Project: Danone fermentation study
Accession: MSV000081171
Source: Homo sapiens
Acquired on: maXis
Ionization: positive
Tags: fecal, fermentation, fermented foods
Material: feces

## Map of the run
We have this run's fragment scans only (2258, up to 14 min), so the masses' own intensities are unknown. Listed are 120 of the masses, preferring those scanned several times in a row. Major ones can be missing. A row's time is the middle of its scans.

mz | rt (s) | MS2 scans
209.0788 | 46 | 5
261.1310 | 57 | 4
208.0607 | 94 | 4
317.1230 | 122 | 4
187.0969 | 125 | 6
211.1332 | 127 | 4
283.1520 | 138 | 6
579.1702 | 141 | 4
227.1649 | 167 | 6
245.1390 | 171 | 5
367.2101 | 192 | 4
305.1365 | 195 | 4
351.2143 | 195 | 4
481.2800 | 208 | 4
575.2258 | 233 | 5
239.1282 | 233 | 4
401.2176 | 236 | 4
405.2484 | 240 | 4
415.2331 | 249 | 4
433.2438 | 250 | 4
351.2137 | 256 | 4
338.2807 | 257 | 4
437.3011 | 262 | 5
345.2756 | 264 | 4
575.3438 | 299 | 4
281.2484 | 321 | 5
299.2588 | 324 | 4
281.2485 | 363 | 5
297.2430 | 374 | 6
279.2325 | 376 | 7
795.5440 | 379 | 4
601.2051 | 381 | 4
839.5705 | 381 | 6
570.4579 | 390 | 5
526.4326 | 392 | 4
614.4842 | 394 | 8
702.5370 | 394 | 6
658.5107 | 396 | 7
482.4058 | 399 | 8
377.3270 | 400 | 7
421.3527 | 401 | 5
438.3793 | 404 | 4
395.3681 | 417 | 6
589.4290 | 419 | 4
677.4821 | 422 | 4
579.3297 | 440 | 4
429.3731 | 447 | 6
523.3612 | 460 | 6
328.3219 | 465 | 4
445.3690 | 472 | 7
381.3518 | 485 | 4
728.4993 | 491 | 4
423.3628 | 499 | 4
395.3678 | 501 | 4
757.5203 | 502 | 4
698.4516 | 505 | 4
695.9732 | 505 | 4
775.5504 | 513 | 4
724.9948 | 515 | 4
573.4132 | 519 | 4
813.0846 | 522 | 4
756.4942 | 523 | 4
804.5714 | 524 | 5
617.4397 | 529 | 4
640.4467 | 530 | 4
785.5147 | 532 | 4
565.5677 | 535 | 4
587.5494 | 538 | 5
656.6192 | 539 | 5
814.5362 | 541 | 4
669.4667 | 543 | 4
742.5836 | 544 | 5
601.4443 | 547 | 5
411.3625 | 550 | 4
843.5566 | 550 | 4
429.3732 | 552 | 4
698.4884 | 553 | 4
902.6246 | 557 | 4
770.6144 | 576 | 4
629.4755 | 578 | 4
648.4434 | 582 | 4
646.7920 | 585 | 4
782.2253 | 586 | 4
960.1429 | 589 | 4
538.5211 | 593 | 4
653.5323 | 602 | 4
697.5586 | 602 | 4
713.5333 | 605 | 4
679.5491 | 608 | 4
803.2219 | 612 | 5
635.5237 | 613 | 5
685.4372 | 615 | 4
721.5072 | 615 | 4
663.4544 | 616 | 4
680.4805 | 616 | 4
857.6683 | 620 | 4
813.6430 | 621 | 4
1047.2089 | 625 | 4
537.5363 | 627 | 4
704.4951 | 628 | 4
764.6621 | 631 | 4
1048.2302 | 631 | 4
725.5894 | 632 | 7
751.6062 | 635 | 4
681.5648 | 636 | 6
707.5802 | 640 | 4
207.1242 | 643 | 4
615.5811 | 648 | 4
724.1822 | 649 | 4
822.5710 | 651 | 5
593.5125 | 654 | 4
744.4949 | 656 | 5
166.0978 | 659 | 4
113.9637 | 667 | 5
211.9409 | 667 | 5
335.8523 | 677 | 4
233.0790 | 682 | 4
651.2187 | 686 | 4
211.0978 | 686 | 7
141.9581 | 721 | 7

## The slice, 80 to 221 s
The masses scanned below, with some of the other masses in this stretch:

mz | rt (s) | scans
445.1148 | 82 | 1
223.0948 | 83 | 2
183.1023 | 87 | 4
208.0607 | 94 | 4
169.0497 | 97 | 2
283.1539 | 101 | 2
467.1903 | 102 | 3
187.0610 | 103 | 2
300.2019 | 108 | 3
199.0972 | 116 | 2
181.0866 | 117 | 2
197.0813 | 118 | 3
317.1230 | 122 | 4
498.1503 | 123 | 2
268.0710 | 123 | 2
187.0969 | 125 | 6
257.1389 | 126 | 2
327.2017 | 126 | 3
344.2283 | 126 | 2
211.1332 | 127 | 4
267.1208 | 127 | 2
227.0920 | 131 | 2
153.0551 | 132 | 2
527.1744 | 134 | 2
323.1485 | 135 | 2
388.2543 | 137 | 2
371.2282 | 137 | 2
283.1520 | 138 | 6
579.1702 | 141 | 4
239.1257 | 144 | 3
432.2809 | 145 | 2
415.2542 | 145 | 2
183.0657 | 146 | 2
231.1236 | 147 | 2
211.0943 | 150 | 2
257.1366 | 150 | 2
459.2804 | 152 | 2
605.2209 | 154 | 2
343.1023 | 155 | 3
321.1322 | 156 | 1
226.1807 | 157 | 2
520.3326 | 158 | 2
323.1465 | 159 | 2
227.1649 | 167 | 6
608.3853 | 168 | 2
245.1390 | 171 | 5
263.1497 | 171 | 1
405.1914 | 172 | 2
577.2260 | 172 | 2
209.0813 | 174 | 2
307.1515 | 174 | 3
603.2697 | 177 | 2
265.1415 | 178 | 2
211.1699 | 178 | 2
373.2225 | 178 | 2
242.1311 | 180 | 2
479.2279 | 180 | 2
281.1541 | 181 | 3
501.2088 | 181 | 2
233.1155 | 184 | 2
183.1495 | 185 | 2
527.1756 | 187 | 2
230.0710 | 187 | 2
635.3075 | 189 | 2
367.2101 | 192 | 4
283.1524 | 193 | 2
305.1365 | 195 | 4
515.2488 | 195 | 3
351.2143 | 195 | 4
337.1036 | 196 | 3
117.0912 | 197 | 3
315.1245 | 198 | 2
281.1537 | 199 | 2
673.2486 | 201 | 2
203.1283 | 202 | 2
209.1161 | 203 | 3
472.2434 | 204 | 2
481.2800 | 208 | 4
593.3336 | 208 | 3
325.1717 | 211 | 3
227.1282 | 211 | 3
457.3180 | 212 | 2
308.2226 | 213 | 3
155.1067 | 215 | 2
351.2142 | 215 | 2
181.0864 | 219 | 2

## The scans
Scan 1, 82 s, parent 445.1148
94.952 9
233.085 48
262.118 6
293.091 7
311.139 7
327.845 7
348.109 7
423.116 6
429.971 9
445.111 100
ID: Unassigned.

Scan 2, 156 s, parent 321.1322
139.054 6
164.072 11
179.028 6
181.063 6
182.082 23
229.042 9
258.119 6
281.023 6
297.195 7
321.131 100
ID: Unassigned.

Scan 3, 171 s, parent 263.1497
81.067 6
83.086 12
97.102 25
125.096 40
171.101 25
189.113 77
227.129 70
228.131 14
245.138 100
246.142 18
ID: Probably MG 9:1;O2, C12H22O6, as [M+H]+.
Annotated peaks: 83.086 = C6H11+ | 97.102 = C7H13+ | 125.096 = C8H13O+ | 171.101 = C9H15O3+ | 189.113 = C9H17O4+ | 227.129 = C12H19O4+ | 245.138 = C12H21O5+

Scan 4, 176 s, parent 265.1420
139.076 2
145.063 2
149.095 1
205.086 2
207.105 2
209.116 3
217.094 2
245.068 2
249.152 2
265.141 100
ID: Tentative composition C13H22NaO4+. A better scan would help confirm this.

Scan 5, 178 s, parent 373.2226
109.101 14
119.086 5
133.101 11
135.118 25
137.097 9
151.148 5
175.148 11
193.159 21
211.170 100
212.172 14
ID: [M+H]+ of C19H32O7; a weak lead is CC1=C(CCC(C)OC2OC(CO)C(O)C(O)C2O)C(C)(C)CC(=O)C1 or something close to it.
Annotated peaks: 109.101 = C8H13+ | 119.086 = C9H11+ | 133.101 = C10H13+ | 135.118 = C10H15+ | 137.097 = C9H13O+ | 151.148 = C11H19+ | 175.148 = C13H19+ | 193.159 = C13H21O+ | 211.170 = C13H23O2+

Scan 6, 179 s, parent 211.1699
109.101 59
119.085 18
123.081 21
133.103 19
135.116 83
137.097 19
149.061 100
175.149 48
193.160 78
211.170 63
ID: The ion is C13H23O2+. Possibly formed in the source.

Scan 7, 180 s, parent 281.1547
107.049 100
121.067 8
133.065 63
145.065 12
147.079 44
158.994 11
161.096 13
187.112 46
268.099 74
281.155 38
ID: Tentative composition C19H21O2+.
Annotated peaks: 107.049 = C7H7O+ | 133.065 = C9H9O+ | 145.065 = C10H9O+ | 161.096 = C11H13O+ | 187.112 = C13H15O+ | 281.155 = precursor
Possible structures (probability): 19% 4-[7-(4-hydroxyphenyl)hepta-1,6-dienyl]phenol, Oc1ccc(C=CCCCC=Cc2ccc(O)cc2)cc1 as [M+H]+ | 11% 1,7-bis(4-hydroxyphenyl)-(6E)-6-hepten-3-ol, Oc1ccc(C=CCCC(O)CCc2ccc(O)cc2)cc1 as [M+H-H2O]+ | 70% other

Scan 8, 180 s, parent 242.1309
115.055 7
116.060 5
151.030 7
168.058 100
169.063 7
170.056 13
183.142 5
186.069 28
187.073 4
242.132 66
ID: threo-Dihydrobupropion, CC(NC(C)(C)C)C(O)c1cccc(Cl)c1; C13H20ClNO, [M+H]+. No standard was run.
Annotated peaks: 168.058 = C9H11ClN+ | 186.069 = C9H13ClNO+ (*NC(C)C(O)c1cccc(Cl)c1) | 242.132 = precursor
Possible structures for C13H20ClNO [M+H]+ (probability): 94% threo-Dihydrobupropion, CC(NC(C)(C)C)C(O)c1cccc(Cl)c1 | 6% other

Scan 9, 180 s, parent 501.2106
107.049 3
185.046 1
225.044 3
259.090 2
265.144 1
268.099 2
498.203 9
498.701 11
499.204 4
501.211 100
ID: Tentative composition C25H34NaO9+. A better scan would help confirm this.

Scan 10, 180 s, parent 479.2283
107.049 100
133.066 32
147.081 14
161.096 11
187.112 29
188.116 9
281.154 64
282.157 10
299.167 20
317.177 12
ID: [M+H]+ of C25H34O9; a weak lead is OCC1OC(OC(CCc2ccc(O)cc2)CC(O)CCc2ccc(O)cc2)C(O)C(O)C1O or something close to it. Likely class: Diarylheptanoids.
Annotated peaks: 107.049 = C7H7O+ | 133.066 = C9H9O+ | 147.081 = C10H11O+ | 161.096 = C11H13O+ | 187.112 = C13H15O+ | 281.154 = C19H21O2+ | 317.177 = C19H25O4+
Possible structures for C25H34O9 [M+H]+ (probability): 32% OCC1OC(OC(CCc2ccc(O)cc2)CC(O)CCc2ccc(O)cc2)C(O)C(O)C1O | 4% OCC1OC(OC(CCc2ccc(O)cc2)C(O)CCCc2ccc(O)cc2)C(O)C(O)C1O | 64% other

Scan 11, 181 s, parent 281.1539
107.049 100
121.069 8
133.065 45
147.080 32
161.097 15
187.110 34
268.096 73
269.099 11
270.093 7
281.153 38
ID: Tentative composition C19H21O2+.
Annotated peaks: 107.049 = C7H7O+ | 133.065 = C9H9O+ | 147.080 = C10H11O+ | 161.097 = C11H13O+ | 281.153 = precursor
Possible structures (probability): 19% 4-[7-(4-hydroxyphenyl)hepta-1,6-dienyl]phenol, Oc1ccc(C=CCCCC=Cc2ccc(O)cc2)cc1 as [M+H]+ | 11% 1,7-bis(4-hydroxyphenyl)-(6E)-6-hepten-3-ol, Oc1ccc(C=CCCC(O)CCc2ccc(O)cc2)cc1 as [M+H-H2O]+ | 70% other

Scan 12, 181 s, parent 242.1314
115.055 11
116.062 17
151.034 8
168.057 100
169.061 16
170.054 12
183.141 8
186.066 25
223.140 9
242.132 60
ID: [M+H]+ of C13H20ClNO; best candidate, uncertain: threo-Dihydrobupropion, CC(NC(C)(C)C)C(O)c1cccc(Cl)c1. Likely class: Benzene and substituted derivatives.
Annotated peaks: 115.055 = C9H7+ | 116.062 = C9H8+• | 168.057 = C9H11ClN+ | 242.132 = precursor
Possible structures for C13H20ClNO [M+H]+ (probability): 58% threo-Dihydrobupropion, CC(NC(C)(C)C)C(O)c1cccc(Cl)c1 | 42% other

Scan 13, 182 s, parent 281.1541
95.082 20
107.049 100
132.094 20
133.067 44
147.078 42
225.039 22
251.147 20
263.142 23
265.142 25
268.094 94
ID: The ion is C19H21O2+. Much of the strong signal is not assigned to this ion.

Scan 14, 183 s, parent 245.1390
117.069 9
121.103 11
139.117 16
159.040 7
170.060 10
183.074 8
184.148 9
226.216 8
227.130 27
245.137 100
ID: This mass peaks at the same time as that of scan 3, and the two masses fit one molecule, C12H22O6, as [M+H]+ there and [M+H-H2O]+ here. The ion is then C12H21O5+.

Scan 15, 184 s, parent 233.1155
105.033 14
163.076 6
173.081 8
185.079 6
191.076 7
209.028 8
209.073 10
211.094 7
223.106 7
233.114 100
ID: Tentative composition C12H18NaO3+. A better scan would help confirm this.

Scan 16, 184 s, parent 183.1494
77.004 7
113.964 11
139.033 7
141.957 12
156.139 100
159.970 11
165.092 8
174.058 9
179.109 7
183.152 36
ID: Tentative composition C10H19N2O+.
Annotated peaks: 156.139 = C9H18NO+ | 183.152 = precursor

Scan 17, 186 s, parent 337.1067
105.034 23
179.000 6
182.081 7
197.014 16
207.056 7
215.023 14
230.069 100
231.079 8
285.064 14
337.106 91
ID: Tentative composition C18H18NaO5+. A better scan would help confirm this.

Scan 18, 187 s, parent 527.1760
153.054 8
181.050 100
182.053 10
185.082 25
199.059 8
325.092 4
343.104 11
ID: [M+H]+ of C24H30O13; a weak lead is COc1cc(C(=O)OCC2OC(Oc3cc(OC)c(OC)c(OC)c3)C(O)C(O)C2O)cc(OC)c1O or something close to it.
Annotated peaks: 153.054 = C8H9O3+ | 181.050 = C9H9O4+ | 185.082 = C9H13O4+ | 325.092 = C15H17O8+ | 343.104 = C15H19O9+
Possible structures for C24H30O13 [M+H]+ (probability): 12% COc1cc(C(=O)OCC2OC(Oc3cc(OC)c(OC)c(OC)c3)C(O)C(O)C2O)cc(OC)c1O | 4% COc1cc(OC)c(OC2OC(COC(=O)c3cc(OC)c(O)c(OC)c3)C(O)C(O)C2O)c(OC)c1 (in silico) | 84% other

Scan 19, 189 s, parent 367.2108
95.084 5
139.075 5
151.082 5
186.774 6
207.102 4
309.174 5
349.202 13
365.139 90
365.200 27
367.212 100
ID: Tentative composition C20H31O6+. A better scan would help confirm this.

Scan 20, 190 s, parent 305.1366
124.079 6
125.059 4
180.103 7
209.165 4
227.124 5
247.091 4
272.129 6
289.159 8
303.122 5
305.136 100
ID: Tentative composition C15H22NaO5+. A better scan would help confirm this.

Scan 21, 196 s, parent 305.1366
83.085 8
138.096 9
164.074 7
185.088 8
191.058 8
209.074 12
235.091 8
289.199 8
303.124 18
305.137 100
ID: Tentative composition C15H22NaO5+. A better scan would help confirm this.

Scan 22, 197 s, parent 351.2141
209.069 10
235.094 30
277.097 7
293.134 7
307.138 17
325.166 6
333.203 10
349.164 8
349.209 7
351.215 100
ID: Tentative composition C18H32NaO5+. This spectrum alone may not be enough to confirm it.

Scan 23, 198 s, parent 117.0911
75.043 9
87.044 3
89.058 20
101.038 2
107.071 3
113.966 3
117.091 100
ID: The ion is C6H13O2+. A better scan would help confirm this.

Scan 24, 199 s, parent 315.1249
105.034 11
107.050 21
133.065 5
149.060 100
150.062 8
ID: [M+H]+ of C18H18O5, probably Diethylene glycol dibenzoate, O=C(OCCOCCOC(=O)c1ccccc1)c1ccccc1.
Annotated peaks: 105.034 = C7H5O+ benzoyl | 107.050 = C7H7O+ (*C(=O)c1ccccc1) | 133.065 = C9H9O+ | 149.060 = C9H9O2+ (*CCOC(=O)c1ccccc1)
Possible structures for C18H18O5 [M+H]+ (probability): 90% Diethylene glycol dibenzoate, O=C(OCCOCCOC(=O)c1ccccc1)c1ccccc1 | 10% other

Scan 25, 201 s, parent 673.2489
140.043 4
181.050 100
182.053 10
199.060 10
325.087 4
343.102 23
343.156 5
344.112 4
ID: Tentative composition C34H41O14+.
Annotated peaks: 181.050 = C9H9O4+ | 199.060 = C9H11O5+ | 325.087 = C22H13O3+ | 343.102 = C15H19O9+ | 343.156 = C20H23O5+

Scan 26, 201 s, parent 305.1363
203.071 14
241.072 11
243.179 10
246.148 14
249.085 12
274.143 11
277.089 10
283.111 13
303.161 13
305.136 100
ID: Tentative composition C15H22NaO5+.

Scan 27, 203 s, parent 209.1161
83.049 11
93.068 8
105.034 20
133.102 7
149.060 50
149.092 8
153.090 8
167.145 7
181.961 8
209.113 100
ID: Small ions: 83.049 C5H7O+.

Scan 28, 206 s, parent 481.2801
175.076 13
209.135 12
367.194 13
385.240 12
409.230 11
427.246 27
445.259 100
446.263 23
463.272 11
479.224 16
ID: Tentative composition C26H41O8+. A better scan would help confirm this.

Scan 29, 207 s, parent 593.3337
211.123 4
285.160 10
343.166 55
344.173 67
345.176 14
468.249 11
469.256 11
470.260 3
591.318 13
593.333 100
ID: C33H45N4O6+; most likely C33H44N4O6 as [M+H]+. No structure assigned.
Annotated peaks: 211.123 = C14H15N2+ | 285.160 = C17H21N2O2+ | 343.166 = C19H23N2O4+ | 344.173 = C19H24N2O4+• | 468.249 = C26H34N3O5+ | 469.256 = C26H35N3O5+• | 593.333 = precursor
Possible structures for C33H44N4O6 [M+H]+ (probability): 12% CCC1=C(C)C(=O)NC1CC1=NC(=Cc2[nH]c(CC3NC(=O)C(CC)C3C)c(C)c2CCC(=O)O)C(CCC(=O)O)=C1C (in silico) | 4% CCC=C(C)C(Cc1[nH]c(C=C2N=C(CC3NC(=O)C(C)=C3CC)C(C)=C2CCC(=O)O)c(CCC(=O)O)c1C)NC=O | 84% other

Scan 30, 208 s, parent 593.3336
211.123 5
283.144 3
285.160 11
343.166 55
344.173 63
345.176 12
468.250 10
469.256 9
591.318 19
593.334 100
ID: C33H45N4O6+; most likely C33H44N4O6 as [M+H]+. No structure assigned. Likely class: Tetrapyrroles and derivatives.
Annotated peaks: 211.123 = C14H15N2+ | 283.144 = C17H19N2O2+ | 285.160 = C17H21N2O2+ | 343.166 = C19H23N2O4+ | 344.173 = C19H24N2O4+• | 468.250 = C26H34N3O5+ | 469.256 = C26H35N3O5+• | 593.334 = precursor
Possible structures for C33H44N4O6 [M+H]+ (probability): 12% CCC1=C(C)C(=O)NC1CC1=NC(=Cc2[nH]c(CC3NC(=O)C(CC)C3C)c(C)c2CCC(=O)O)C(CCC(=O)O)=C1C (in silico) | 4% CCC=C(C)C(Cc1[nH]c(C=C2N=C(CC3NC(=O)C(C)=C3CC)C(C)=C2CCC(=O)O)c(CCC(=O)O)c1C)NC=O | 84% other

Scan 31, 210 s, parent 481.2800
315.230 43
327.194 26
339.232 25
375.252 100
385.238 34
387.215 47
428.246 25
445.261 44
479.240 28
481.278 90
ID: Tentative composition C26H41O8+. A better scan would help confirm this.

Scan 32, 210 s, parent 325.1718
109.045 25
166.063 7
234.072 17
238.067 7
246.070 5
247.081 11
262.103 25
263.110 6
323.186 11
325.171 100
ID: [M+H]+ of C20H21FN2O; best candidate, uncertain: Citalopram, CN(C)CCCC1(c2ccc(F)cc2)OCc2cc(C#N)ccc21. A better scan would help confirm this.
Annotated peaks: 109.045 = C7H6F+ | 238.067 = C15H9FNO+ | 247.081 = C17H10FN+• | 262.103 = C18H13FN+ | 263.110 = C18H14FN+• | 325.171 = precursor
Possible structures for C20H21FN2O [M+H]+ (probability): 54% Citalopram, CN(C)CCCC1(c2ccc(F)cc2)OCc2cc(C#N)ccc21 | 46% other

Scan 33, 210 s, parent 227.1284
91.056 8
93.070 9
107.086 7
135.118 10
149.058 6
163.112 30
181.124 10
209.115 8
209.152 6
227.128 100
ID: The ion is C12H19O4+.

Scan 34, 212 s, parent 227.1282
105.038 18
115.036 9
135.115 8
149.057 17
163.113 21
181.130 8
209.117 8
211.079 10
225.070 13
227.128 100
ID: The ion is C12H19O4+.

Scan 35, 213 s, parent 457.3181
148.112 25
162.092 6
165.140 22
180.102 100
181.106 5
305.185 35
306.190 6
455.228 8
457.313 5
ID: Tentative composition C26H41N4O3+.
Annotated peaks: 148.112 = C10H14N+ | 162.092 = C10H12NO+ | 180.102 = C10H14NO2+ | 305.185 = C17H25N2O3+ | 457.313 = precursor

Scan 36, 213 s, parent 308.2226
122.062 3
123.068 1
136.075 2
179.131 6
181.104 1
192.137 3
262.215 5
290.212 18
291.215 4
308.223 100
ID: C18H30NO3+; most likely C18H29NO3 as [M+H]+. No structure assigned. A better scan would help confirm this.
Annotated peaks: 136.075 = C8H10NO+ | 179.131 = C11H17NO+• | 290.212 = C18H28NO2+ | 308.223 = precursor
Possible structures for C18H29NO3 [M+H]+ (probability): 34% O=C(O)CC1(CN2CC3(CCCCC3)CC2=O)CCCCC1 | 66% other

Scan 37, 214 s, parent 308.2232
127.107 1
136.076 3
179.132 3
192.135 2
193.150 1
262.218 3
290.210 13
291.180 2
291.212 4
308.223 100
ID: C18H30NO3+; most likely C18H29NO3 as [M+H]+. No structure assigned.

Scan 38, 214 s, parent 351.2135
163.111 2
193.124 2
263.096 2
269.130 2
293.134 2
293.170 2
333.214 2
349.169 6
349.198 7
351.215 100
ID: Tentative composition C18H32NaO5+. A better scan would help confirm this.

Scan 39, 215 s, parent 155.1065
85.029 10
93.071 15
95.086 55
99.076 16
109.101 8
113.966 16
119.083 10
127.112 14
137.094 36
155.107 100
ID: C9H15O2+; most likely C9H14O2 as [M+H]+. No structure assigned. A better scan would help confirm this.
Annotated peaks: 85.029 = C4H5O2+ | 93.071 = C7H9+ | 95.086 = C7H11+ | 109.101 = C8H13+ | 127.112 = C8H15O+ | 155.107 = precursor
Possible structures for C9H14O2 [M+H]+ (probability): 30% Octahydrocoumarin, trans-(-)-, O=C1CCC2CCCCC2O1 | 16% 5-pent-1-enyloxolan-2-one, CCCC=CC1CCC(=O)O1 | 4% 5-(3-methylbut-1-enyl)oxolan-2-one, CC(C)C=CC1CCC(=O)O1 | 3% 5-(2,2-dimethylcyclopropyl)oxolan-2-one, CC1(C)CC1C1CCC(=O)O1 | 47% other

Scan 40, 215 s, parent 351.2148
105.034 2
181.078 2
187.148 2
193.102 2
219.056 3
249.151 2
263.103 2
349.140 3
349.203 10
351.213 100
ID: No confident match or formula.

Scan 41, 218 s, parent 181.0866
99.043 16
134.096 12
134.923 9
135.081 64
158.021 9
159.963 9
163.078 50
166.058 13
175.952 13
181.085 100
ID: Mass differences fit CH2O2 to 135.081. Small ions: 135.081 C9H11O+.

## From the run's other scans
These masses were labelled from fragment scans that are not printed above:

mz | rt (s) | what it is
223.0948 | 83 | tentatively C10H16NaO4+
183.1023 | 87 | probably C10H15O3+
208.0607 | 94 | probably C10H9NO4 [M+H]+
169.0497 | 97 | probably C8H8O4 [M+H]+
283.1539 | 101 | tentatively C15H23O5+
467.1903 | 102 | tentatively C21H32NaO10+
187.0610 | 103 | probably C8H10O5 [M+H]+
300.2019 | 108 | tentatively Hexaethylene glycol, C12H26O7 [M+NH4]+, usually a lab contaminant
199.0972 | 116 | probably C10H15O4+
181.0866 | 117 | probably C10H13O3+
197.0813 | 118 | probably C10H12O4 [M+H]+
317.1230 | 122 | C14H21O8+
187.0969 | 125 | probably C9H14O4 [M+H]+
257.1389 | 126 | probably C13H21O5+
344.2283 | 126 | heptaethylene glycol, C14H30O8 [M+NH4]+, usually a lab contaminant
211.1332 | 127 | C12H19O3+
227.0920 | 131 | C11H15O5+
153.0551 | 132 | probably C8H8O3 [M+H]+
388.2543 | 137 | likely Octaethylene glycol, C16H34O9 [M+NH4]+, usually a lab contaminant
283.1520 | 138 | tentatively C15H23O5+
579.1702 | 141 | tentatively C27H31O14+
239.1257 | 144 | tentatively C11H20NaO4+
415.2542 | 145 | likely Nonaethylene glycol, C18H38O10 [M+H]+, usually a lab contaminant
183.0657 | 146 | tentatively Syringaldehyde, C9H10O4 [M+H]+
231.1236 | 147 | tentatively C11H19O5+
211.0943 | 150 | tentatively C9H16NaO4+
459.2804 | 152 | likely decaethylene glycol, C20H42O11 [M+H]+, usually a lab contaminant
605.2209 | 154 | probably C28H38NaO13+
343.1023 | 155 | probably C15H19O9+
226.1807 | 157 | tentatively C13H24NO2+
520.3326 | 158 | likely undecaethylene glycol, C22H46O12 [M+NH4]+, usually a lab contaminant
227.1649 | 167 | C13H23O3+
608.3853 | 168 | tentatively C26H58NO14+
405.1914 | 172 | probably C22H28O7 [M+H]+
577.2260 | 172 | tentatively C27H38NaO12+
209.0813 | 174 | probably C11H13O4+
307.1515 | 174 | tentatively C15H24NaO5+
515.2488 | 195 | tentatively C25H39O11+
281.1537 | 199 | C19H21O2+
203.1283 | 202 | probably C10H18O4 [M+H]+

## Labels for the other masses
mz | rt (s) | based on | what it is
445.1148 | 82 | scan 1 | unassigned
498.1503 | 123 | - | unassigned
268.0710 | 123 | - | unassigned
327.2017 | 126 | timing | probably [M+H]+ of the molecule that gives 344.2283 (heptaethylene glycol), usually a lab contaminant
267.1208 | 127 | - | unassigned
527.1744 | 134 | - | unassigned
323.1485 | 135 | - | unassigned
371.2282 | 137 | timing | probably [M+H]+ of the molecule that gives 388.2543 (likely Octaethylene glycol), usually a lab contaminant
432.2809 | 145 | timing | probably [M+NH4]+ of the molecule that gives 415.2542 (likely Nonaethylene glycol), usually a lab contaminant
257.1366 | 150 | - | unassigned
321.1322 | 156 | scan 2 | unassigned
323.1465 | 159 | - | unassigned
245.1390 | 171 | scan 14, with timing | probably [M+H-H2O]+ of the molecule that gives 263.1497 (likely MG 9:1;O2)
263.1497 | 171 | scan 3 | likely MG 9:1;O2, C12H22O6 [M+H]+
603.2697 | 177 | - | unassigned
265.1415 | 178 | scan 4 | tentatively C13H22NaO4+
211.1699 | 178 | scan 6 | probably C13H23O2+
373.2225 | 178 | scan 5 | tentatively CC1=C(CCC(C)OC2OC(CO)C(O)C(O)C2O)C(C)(C)CC(=O)C1 or an isomer, C19H32O7 [M+H]+
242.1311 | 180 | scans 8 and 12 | threo-Dihydrobupropion, C13H20ClNO [M+H]+
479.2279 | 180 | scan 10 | tentatively OCC1OC(OC(CCc2ccc(O)cc2)CC(O)CCc2ccc(O)cc2)C(O)C(O)C1O or an isomer, C25H34O9 [M+H]+
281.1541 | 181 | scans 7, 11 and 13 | tentatively C19H21O2+
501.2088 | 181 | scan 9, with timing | probably [M+Na]+ of the molecule that gives 479.2279 (C25H34O9)
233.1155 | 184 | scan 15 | tentatively C12H18NaO3+
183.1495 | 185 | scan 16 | tentatively C10H19N2O+
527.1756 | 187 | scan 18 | tentatively COc1cc(C(=O)OCC2OC(Oc3cc(OC)c(OC)c(OC)c3)C(O)C(O)C2O)cc(OC)c1O or an isomer, C24H30O13 [M+H]+
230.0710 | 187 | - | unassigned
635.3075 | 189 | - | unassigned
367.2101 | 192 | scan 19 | tentatively C20H31O6+
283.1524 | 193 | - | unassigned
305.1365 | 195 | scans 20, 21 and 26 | tentatively C15H22NaO5+
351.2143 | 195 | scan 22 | tentatively C18H32NaO5+
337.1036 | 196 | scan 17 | tentatively C18H18NaO5+
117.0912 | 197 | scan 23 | probably C6H13O2+
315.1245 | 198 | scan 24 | likely Diethylene glycol dibenzoate, C18H18O5 [M+H]+, usually a lab contaminant
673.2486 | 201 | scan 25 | tentatively C34H41O14+
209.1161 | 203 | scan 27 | unassigned
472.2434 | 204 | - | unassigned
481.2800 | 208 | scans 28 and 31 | tentatively C26H41O8+
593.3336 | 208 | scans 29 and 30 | probably C33H44N4O6 [M+H]+
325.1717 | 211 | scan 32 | tentatively Citalopram, C20H21FN2O [M+H]+
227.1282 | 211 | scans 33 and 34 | probably C12H19O4+
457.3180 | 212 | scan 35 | tentatively C26H41N4O3+
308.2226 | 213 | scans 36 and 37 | probably C18H29NO3 [M+H]+
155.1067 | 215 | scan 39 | probably C9H14O2 [M+H]+
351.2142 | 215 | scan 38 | tentatively C18H32NaO5+
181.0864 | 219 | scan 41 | unassigned

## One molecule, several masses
- At 126 s, 2 masses probably come from one molecule, heptaethylene glycol (C14H30O8), usually a lab contaminant: 344.2283 [M+NH4]+ and 327.2017 [M+H]+.
- At 137 s, 2 masses probably come from one molecule, likely Octaethylene glycol (C16H34O9), usually a lab contaminant: 388.2543 [M+NH4]+ and 371.2282 [M+H]+.
- At 145 s, 2 masses probably come from one molecule, likely Nonaethylene glycol (C18H38O10), usually a lab contaminant: 415.2542 [M+H]+ and 432.2809 [M+NH4]+.
- At 171 s, 2 masses probably come from one molecule, likely MG 9:1;O2 (C12H22O6): 263.1497 [M+H]+ and 245.1390 [M+H-H2O]+.
- At 180 s, 2 masses probably come from one molecule, tentatively OCC1OC(OC(CCc2ccc(O)cc2)CC(O)CCc2ccc(O)cc2)C(O)C(O)C1O or an isomer (C25H34O9): 479.2279 [M+H]+ and 501.2088 [M+Na]+.